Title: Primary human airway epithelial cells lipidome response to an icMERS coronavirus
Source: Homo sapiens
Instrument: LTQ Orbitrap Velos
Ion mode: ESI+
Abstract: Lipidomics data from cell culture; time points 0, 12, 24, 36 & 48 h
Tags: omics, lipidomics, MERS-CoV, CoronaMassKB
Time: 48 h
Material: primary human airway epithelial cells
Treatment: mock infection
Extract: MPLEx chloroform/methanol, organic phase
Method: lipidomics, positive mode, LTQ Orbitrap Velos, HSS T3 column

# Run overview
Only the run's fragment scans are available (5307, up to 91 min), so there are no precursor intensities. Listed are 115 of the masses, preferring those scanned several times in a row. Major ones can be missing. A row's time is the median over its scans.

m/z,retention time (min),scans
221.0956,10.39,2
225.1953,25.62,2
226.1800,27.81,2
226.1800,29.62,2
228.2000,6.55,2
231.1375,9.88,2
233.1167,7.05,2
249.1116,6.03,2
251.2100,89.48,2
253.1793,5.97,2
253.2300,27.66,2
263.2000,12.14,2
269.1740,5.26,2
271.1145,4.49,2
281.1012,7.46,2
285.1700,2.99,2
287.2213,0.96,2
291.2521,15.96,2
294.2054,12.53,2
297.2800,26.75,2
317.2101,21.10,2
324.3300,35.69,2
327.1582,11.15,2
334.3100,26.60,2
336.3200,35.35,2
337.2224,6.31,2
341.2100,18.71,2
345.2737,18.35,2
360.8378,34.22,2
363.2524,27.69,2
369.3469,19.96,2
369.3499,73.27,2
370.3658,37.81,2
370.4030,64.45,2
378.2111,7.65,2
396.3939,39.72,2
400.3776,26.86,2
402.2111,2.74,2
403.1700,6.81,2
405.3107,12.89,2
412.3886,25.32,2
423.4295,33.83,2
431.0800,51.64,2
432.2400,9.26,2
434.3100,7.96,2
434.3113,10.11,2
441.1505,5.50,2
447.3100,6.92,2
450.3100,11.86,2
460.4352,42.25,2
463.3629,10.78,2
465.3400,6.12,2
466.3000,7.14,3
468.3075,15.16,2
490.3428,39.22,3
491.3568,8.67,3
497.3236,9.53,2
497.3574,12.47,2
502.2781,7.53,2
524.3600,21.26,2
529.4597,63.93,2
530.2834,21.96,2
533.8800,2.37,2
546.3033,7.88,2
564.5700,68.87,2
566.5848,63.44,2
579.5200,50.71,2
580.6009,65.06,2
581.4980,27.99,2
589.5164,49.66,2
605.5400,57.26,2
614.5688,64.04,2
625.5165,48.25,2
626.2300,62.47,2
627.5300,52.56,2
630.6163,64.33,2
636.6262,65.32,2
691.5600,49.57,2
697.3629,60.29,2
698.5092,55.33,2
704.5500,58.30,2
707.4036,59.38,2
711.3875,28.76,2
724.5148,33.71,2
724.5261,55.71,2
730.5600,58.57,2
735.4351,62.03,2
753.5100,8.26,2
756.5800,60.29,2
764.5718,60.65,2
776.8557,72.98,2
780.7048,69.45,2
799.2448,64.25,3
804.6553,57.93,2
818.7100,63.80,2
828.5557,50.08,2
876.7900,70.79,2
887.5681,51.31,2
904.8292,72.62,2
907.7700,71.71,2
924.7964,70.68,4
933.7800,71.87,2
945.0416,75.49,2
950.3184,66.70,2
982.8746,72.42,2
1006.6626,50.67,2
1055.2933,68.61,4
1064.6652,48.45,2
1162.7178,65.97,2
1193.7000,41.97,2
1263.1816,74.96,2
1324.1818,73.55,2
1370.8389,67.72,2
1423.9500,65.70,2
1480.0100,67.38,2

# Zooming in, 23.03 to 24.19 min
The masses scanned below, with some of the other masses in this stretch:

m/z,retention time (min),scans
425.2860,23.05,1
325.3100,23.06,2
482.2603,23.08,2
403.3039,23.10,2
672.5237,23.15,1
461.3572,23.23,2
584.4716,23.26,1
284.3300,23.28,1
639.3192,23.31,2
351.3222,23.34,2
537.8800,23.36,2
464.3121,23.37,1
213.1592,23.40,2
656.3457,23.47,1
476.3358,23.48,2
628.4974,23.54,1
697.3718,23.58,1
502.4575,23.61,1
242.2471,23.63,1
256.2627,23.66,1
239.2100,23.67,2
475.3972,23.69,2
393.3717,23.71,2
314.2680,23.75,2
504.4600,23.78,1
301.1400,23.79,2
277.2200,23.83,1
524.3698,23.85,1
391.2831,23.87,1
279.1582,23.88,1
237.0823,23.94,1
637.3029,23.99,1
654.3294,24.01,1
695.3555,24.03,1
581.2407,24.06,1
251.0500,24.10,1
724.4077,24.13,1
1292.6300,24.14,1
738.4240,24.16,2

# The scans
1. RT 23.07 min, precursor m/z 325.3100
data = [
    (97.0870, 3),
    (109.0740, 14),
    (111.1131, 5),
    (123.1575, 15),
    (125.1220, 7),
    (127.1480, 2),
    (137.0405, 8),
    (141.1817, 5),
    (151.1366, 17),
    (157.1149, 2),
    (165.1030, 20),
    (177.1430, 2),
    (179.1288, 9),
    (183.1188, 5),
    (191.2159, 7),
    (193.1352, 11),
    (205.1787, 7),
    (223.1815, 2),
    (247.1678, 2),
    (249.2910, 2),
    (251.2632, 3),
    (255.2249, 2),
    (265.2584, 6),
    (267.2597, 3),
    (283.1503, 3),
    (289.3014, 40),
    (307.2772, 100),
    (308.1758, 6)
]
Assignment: Composition C21H41O2+; not identified further. This scan alone may not settle the call. Some main peaks are unassigned, so the spectrum may be mixed.

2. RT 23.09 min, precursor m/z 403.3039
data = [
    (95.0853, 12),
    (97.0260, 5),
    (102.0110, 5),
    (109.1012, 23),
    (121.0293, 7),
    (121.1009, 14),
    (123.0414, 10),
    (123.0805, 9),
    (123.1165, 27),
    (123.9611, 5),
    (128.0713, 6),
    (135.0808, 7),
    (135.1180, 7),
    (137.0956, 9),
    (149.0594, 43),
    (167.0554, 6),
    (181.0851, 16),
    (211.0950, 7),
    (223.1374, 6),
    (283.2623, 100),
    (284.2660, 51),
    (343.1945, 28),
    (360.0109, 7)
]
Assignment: Small ions: 135.0808 C9H11O+, 123.1165 C9H15+, 123.0805 C8H11O+, 121.1009 C9H13+, 109.1012 C8H13+, 95.0853 C7H11+.

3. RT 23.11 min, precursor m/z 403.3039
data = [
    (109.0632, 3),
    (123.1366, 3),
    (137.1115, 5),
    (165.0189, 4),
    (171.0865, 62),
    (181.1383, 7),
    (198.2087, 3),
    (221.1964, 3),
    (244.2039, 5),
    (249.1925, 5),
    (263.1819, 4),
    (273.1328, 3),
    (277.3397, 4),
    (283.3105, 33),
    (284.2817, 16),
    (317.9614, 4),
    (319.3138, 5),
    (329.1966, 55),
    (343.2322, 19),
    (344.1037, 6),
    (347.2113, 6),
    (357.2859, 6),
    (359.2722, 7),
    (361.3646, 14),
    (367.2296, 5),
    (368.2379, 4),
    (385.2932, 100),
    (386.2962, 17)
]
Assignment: Precursor loses H2O to 385.2932. Small ions: 171.0865 C6H11N4O2+.

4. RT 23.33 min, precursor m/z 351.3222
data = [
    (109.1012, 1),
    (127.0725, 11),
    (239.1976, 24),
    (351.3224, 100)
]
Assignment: C19H39N6+; most likely C19H38N6 as [M+H]+. No structure assigned. Estimated probability 0.80.
Fragment ions:
  351.3224 = precursor
  239.1976 = C11H23N6+
Structure candidates for C19H38N6 [M+H]+, most likely first:
  CC(C)(C)CC(C)(C)Nc1nc(N)nc(NC(C)(C)CC(C)(C)C)n1 (in silico): 0.18
  other: 0.82

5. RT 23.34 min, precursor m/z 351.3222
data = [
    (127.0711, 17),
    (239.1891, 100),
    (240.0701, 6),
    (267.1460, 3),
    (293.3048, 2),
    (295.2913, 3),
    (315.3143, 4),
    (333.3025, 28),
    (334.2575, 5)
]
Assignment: Best ion formula, uncertain: C19H39N6+. This scan alone may not settle the call. Some main peaks are unassigned, so the spectrum may be mixed.

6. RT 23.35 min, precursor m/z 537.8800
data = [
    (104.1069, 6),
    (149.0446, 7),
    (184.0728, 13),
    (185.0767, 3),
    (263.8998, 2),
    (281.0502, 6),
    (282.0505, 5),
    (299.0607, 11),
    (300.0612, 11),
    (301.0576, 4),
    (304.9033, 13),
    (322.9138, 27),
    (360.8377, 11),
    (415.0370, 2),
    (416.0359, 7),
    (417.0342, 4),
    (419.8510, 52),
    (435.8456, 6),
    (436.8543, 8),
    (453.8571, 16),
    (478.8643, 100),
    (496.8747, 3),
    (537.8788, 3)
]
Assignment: Reads as inorganic or metal-containing ion. Estimated probability 0.80.

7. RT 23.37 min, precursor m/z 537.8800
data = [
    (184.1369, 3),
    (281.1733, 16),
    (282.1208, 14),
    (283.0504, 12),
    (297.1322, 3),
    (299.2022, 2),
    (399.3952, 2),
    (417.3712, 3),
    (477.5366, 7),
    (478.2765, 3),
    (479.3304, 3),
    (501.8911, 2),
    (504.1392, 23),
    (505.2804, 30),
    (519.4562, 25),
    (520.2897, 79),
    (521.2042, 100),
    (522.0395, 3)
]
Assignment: Reads as inorganic or metal-containing ion. This scan alone may not settle the call. Estimated probability 0.78.

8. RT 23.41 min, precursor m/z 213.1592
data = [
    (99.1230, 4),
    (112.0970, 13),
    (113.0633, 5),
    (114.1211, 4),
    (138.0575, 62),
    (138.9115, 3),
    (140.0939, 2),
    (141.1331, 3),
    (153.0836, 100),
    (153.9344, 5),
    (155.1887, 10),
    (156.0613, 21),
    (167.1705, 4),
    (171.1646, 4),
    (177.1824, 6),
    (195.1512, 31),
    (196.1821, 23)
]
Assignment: Best ion formula, uncertain: C11H21N2O2+. Some main peaks are unassigned, so the spectrum may be mixed.

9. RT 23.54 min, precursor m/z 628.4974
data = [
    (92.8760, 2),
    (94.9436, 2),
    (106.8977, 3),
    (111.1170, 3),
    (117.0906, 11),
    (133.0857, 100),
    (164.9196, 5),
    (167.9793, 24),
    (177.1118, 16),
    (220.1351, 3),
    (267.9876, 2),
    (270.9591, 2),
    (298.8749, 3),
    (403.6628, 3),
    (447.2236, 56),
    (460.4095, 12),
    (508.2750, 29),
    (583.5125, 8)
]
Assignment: [M+NH4]+ of C32H66O10; a weak lead is CCCCCCCCCCCCCCOCCOCCOCCOCCOCCOCCOCCOCCOCCO or something close to it. Estimated probability 0.52. Likely class: Organooxygen compounds.
Fragment ions:
  177.1118 = C8H17O4+
  133.0857 = C6H13O3+
  117.0906 = C6H13O2+
Structure candidates for C32H66O10 [M+NH4]+, most likely first:
  CCCCCCCCCCCCCCOCCOCCOCCOCCOCCOCCOCCOCCOCCO: 0.41
  CCCCCCCCCCCCOCCCCOCCOCCOCCOCCOCCOCCOCCOCCO: 0.05
  other: 0.54

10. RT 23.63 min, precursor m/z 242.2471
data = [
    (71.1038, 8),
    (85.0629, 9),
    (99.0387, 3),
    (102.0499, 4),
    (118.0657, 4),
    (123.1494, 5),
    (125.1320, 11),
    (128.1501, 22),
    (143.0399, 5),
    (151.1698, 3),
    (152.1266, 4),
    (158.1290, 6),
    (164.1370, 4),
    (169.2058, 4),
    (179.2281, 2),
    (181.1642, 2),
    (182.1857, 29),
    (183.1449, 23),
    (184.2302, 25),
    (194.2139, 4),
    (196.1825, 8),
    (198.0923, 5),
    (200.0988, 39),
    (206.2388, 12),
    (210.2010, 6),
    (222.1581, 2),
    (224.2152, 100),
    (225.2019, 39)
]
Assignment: Best ion formula, uncertain: C15H32NO+. Some main peaks are unassigned, so the spectrum may be mixed.

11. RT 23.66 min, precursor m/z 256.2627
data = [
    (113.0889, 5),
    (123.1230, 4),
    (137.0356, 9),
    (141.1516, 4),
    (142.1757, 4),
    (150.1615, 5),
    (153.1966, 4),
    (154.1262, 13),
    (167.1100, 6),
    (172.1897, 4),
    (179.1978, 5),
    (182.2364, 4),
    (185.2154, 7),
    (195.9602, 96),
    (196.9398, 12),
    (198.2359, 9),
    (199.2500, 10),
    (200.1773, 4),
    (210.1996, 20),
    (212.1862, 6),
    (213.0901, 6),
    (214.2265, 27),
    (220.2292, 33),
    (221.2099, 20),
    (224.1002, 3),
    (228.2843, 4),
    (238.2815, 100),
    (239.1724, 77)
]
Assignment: Best ion formula, uncertain: C16H34NO+. Some main peaks are unassigned, so the spectrum may be mixed.

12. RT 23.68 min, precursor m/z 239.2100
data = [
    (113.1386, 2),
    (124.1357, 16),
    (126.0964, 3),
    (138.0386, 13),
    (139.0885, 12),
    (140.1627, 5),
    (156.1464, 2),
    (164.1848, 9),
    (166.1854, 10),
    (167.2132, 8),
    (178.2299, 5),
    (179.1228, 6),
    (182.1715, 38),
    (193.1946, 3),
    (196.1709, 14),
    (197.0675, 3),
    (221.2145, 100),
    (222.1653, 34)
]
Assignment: Composition C14H27N2O+; not identified further. This scan alone may not settle the call. Some main peaks are unassigned, so the spectrum may be mixed.

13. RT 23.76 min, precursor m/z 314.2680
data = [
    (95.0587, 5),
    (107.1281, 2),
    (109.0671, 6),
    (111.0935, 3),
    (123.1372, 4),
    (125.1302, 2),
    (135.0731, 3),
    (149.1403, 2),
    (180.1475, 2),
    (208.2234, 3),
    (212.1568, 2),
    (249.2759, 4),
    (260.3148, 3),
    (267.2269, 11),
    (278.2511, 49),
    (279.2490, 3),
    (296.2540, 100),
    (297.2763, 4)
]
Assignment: Composition C18H36NO3+; not identified further. This scan alone may not settle the call.

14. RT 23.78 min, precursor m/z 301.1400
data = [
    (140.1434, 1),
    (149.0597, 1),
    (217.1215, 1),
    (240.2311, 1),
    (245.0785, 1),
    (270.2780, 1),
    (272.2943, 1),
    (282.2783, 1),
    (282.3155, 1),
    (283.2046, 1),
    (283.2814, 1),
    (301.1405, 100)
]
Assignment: C16H22NaO4+; most likely C16H22O4 as [M+Na]+. No structure assigned.

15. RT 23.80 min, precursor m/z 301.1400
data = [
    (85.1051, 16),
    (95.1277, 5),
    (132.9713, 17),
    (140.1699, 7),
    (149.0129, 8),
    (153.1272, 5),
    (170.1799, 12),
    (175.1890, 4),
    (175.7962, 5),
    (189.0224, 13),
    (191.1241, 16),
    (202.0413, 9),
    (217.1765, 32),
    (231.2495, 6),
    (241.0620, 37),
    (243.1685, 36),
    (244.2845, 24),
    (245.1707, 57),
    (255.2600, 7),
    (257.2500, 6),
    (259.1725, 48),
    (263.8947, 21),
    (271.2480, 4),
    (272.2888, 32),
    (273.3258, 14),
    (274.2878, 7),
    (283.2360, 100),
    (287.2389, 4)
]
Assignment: Best ion formula, uncertain: C16H22NaO4+. This scan alone may not settle the call. Some main peaks are unassigned, so the spectrum may be mixed.

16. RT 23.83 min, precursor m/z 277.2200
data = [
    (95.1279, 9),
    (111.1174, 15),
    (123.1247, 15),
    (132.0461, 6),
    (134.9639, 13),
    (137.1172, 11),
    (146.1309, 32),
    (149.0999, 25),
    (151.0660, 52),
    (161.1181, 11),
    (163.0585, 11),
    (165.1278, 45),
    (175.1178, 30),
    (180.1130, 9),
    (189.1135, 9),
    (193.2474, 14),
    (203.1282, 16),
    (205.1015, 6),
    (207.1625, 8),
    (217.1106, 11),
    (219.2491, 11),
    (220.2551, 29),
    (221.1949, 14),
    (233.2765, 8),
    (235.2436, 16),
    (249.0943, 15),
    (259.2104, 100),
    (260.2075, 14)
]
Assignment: Precursor loses H2O to 259.2104.

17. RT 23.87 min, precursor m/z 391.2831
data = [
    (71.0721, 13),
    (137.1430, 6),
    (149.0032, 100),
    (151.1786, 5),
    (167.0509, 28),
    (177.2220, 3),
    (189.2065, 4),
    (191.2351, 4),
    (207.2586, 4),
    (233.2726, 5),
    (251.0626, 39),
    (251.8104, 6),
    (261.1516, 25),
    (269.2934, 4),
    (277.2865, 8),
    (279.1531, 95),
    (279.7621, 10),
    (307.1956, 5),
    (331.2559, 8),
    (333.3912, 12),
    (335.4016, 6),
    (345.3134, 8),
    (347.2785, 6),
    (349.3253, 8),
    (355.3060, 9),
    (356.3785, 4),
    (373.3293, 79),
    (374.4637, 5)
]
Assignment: Best ion formula, uncertain: C24H39O4+. Some main peaks are unassigned, so the spectrum may be mixed.

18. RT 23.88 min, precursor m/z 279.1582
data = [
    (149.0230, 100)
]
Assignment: C16H23O4+; most likely C16H22O4 as [M+H]+. No structure assigned. Estimated probability 0.78. Likely class: Benzene and substituted derivatives.
Fragment ions:
  149.0230 = C8H5O3+
Structure candidates for C16H22O4 [M+H]+, most likely first:
  Dibutyl phthalate, CCCCOC(=O)c1ccccc1C(=O)OCCCC: 0.27
  Diisobutyl phthalate, CC(C)COC(=O)c1ccccc1C(=O)OCC(C)C: 0.06
  Octyl hydrogen phthalate, CCCCCCCCOC(=O)c1ccccc1C(=O)O: 0.06
  other: 0.61

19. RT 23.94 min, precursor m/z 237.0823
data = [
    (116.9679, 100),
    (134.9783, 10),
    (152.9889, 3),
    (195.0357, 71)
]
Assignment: Reads as inorganic or metal-containing ion. Estimated probability 0.93.

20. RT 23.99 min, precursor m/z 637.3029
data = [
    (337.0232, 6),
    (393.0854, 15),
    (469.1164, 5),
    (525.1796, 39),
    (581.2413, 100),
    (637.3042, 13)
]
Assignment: Ranked ion formulas (unconfirmed): C27H50NaO15+, score 0.45. Precursor loses C4H8 to 581.2413.

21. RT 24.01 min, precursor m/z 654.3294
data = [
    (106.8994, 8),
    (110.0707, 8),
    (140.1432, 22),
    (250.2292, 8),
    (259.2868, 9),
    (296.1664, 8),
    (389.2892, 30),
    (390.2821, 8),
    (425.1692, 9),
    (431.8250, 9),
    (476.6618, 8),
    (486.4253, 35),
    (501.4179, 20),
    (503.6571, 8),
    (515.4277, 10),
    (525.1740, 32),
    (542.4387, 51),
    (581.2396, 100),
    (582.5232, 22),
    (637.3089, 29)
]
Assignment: Best ion formula, uncertain: C33H54NO8P2+. This spectrum alone may not be enough to confirm it.

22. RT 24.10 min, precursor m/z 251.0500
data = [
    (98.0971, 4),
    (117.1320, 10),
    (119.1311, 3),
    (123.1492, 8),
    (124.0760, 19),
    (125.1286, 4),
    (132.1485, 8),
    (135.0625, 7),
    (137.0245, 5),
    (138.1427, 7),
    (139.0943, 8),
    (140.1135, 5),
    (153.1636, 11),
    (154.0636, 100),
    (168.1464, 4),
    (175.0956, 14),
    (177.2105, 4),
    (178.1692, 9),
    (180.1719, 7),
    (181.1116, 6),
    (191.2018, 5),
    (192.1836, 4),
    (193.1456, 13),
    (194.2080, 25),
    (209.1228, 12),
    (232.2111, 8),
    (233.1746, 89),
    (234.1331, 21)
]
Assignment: Small ions: 124.0760 C7H10NO+.

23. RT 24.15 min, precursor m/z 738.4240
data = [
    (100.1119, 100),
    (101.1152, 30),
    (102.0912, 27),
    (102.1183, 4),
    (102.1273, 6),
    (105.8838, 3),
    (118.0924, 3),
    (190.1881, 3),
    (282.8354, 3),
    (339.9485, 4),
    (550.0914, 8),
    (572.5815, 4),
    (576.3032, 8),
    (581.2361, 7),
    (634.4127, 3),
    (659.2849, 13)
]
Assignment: Ranked ion formulas (unconfirmed): C35H64NO15+, score 0.38. Small ions: 102.1273 C6H16N+, 102.0912 C5H12NO+, 100.1119 C6H14N+.

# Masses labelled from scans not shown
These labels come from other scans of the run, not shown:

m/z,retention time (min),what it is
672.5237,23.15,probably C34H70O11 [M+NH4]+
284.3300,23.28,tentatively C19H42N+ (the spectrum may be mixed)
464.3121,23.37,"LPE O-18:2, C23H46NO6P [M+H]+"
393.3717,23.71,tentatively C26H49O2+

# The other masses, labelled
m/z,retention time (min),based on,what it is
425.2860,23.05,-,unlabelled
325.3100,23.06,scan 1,probably C21H41O2+ (the spectrum may be mixed)
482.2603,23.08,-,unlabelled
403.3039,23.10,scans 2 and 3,unlabelled
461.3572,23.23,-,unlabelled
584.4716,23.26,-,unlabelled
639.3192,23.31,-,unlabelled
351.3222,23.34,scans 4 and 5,probably C19H38N6 [M+H]+
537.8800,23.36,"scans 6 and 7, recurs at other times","probably an inorganic or metal-containing ion (perhaps background, or a peak's tail)"
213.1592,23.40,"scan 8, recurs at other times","tentatively C11H21N2O2+ (the spectrum may be mixed) (perhaps background, or a peak's tail)"
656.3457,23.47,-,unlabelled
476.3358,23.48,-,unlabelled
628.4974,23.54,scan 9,"tentatively CCCCCCCCCCCCCCOCCOCCOCCOCCOCCOCCOCCOCCOCCO or an isomer, C32H66O10 [M+NH4]+, usually a lab contaminant"
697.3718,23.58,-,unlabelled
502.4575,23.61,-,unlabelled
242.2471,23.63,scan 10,tentatively C15H32NO+ (the spectrum may be mixed)
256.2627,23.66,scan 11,tentatively C16H34NO+ (the spectrum may be mixed)
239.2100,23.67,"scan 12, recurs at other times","probably C14H27N2O+ (the spectrum may be mixed) (perhaps background, or a peak's tail)"
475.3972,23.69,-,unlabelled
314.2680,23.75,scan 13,probably C18H36NO3+
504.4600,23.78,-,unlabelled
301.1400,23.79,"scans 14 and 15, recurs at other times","probably C16H22O4 [M+Na]+ (perhaps background, or a peak's tail)"
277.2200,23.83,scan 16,unlabelled
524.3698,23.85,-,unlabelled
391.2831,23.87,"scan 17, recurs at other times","tentatively C24H39O4+ (the spectrum may be mixed) (perhaps background, or a peak's tail)"
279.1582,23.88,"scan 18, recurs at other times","probably C16H22O4 [M+H]+ (perhaps background, or a peak's tail)"
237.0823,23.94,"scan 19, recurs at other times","probably an inorganic or metal-containing ion (perhaps background, or a peak's tail)"
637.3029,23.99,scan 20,unlabelled
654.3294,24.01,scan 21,tentatively C33H54NO8P2+
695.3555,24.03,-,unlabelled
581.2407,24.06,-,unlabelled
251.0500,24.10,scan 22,unlabelled
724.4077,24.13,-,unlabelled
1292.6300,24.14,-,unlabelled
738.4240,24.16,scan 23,unlabelled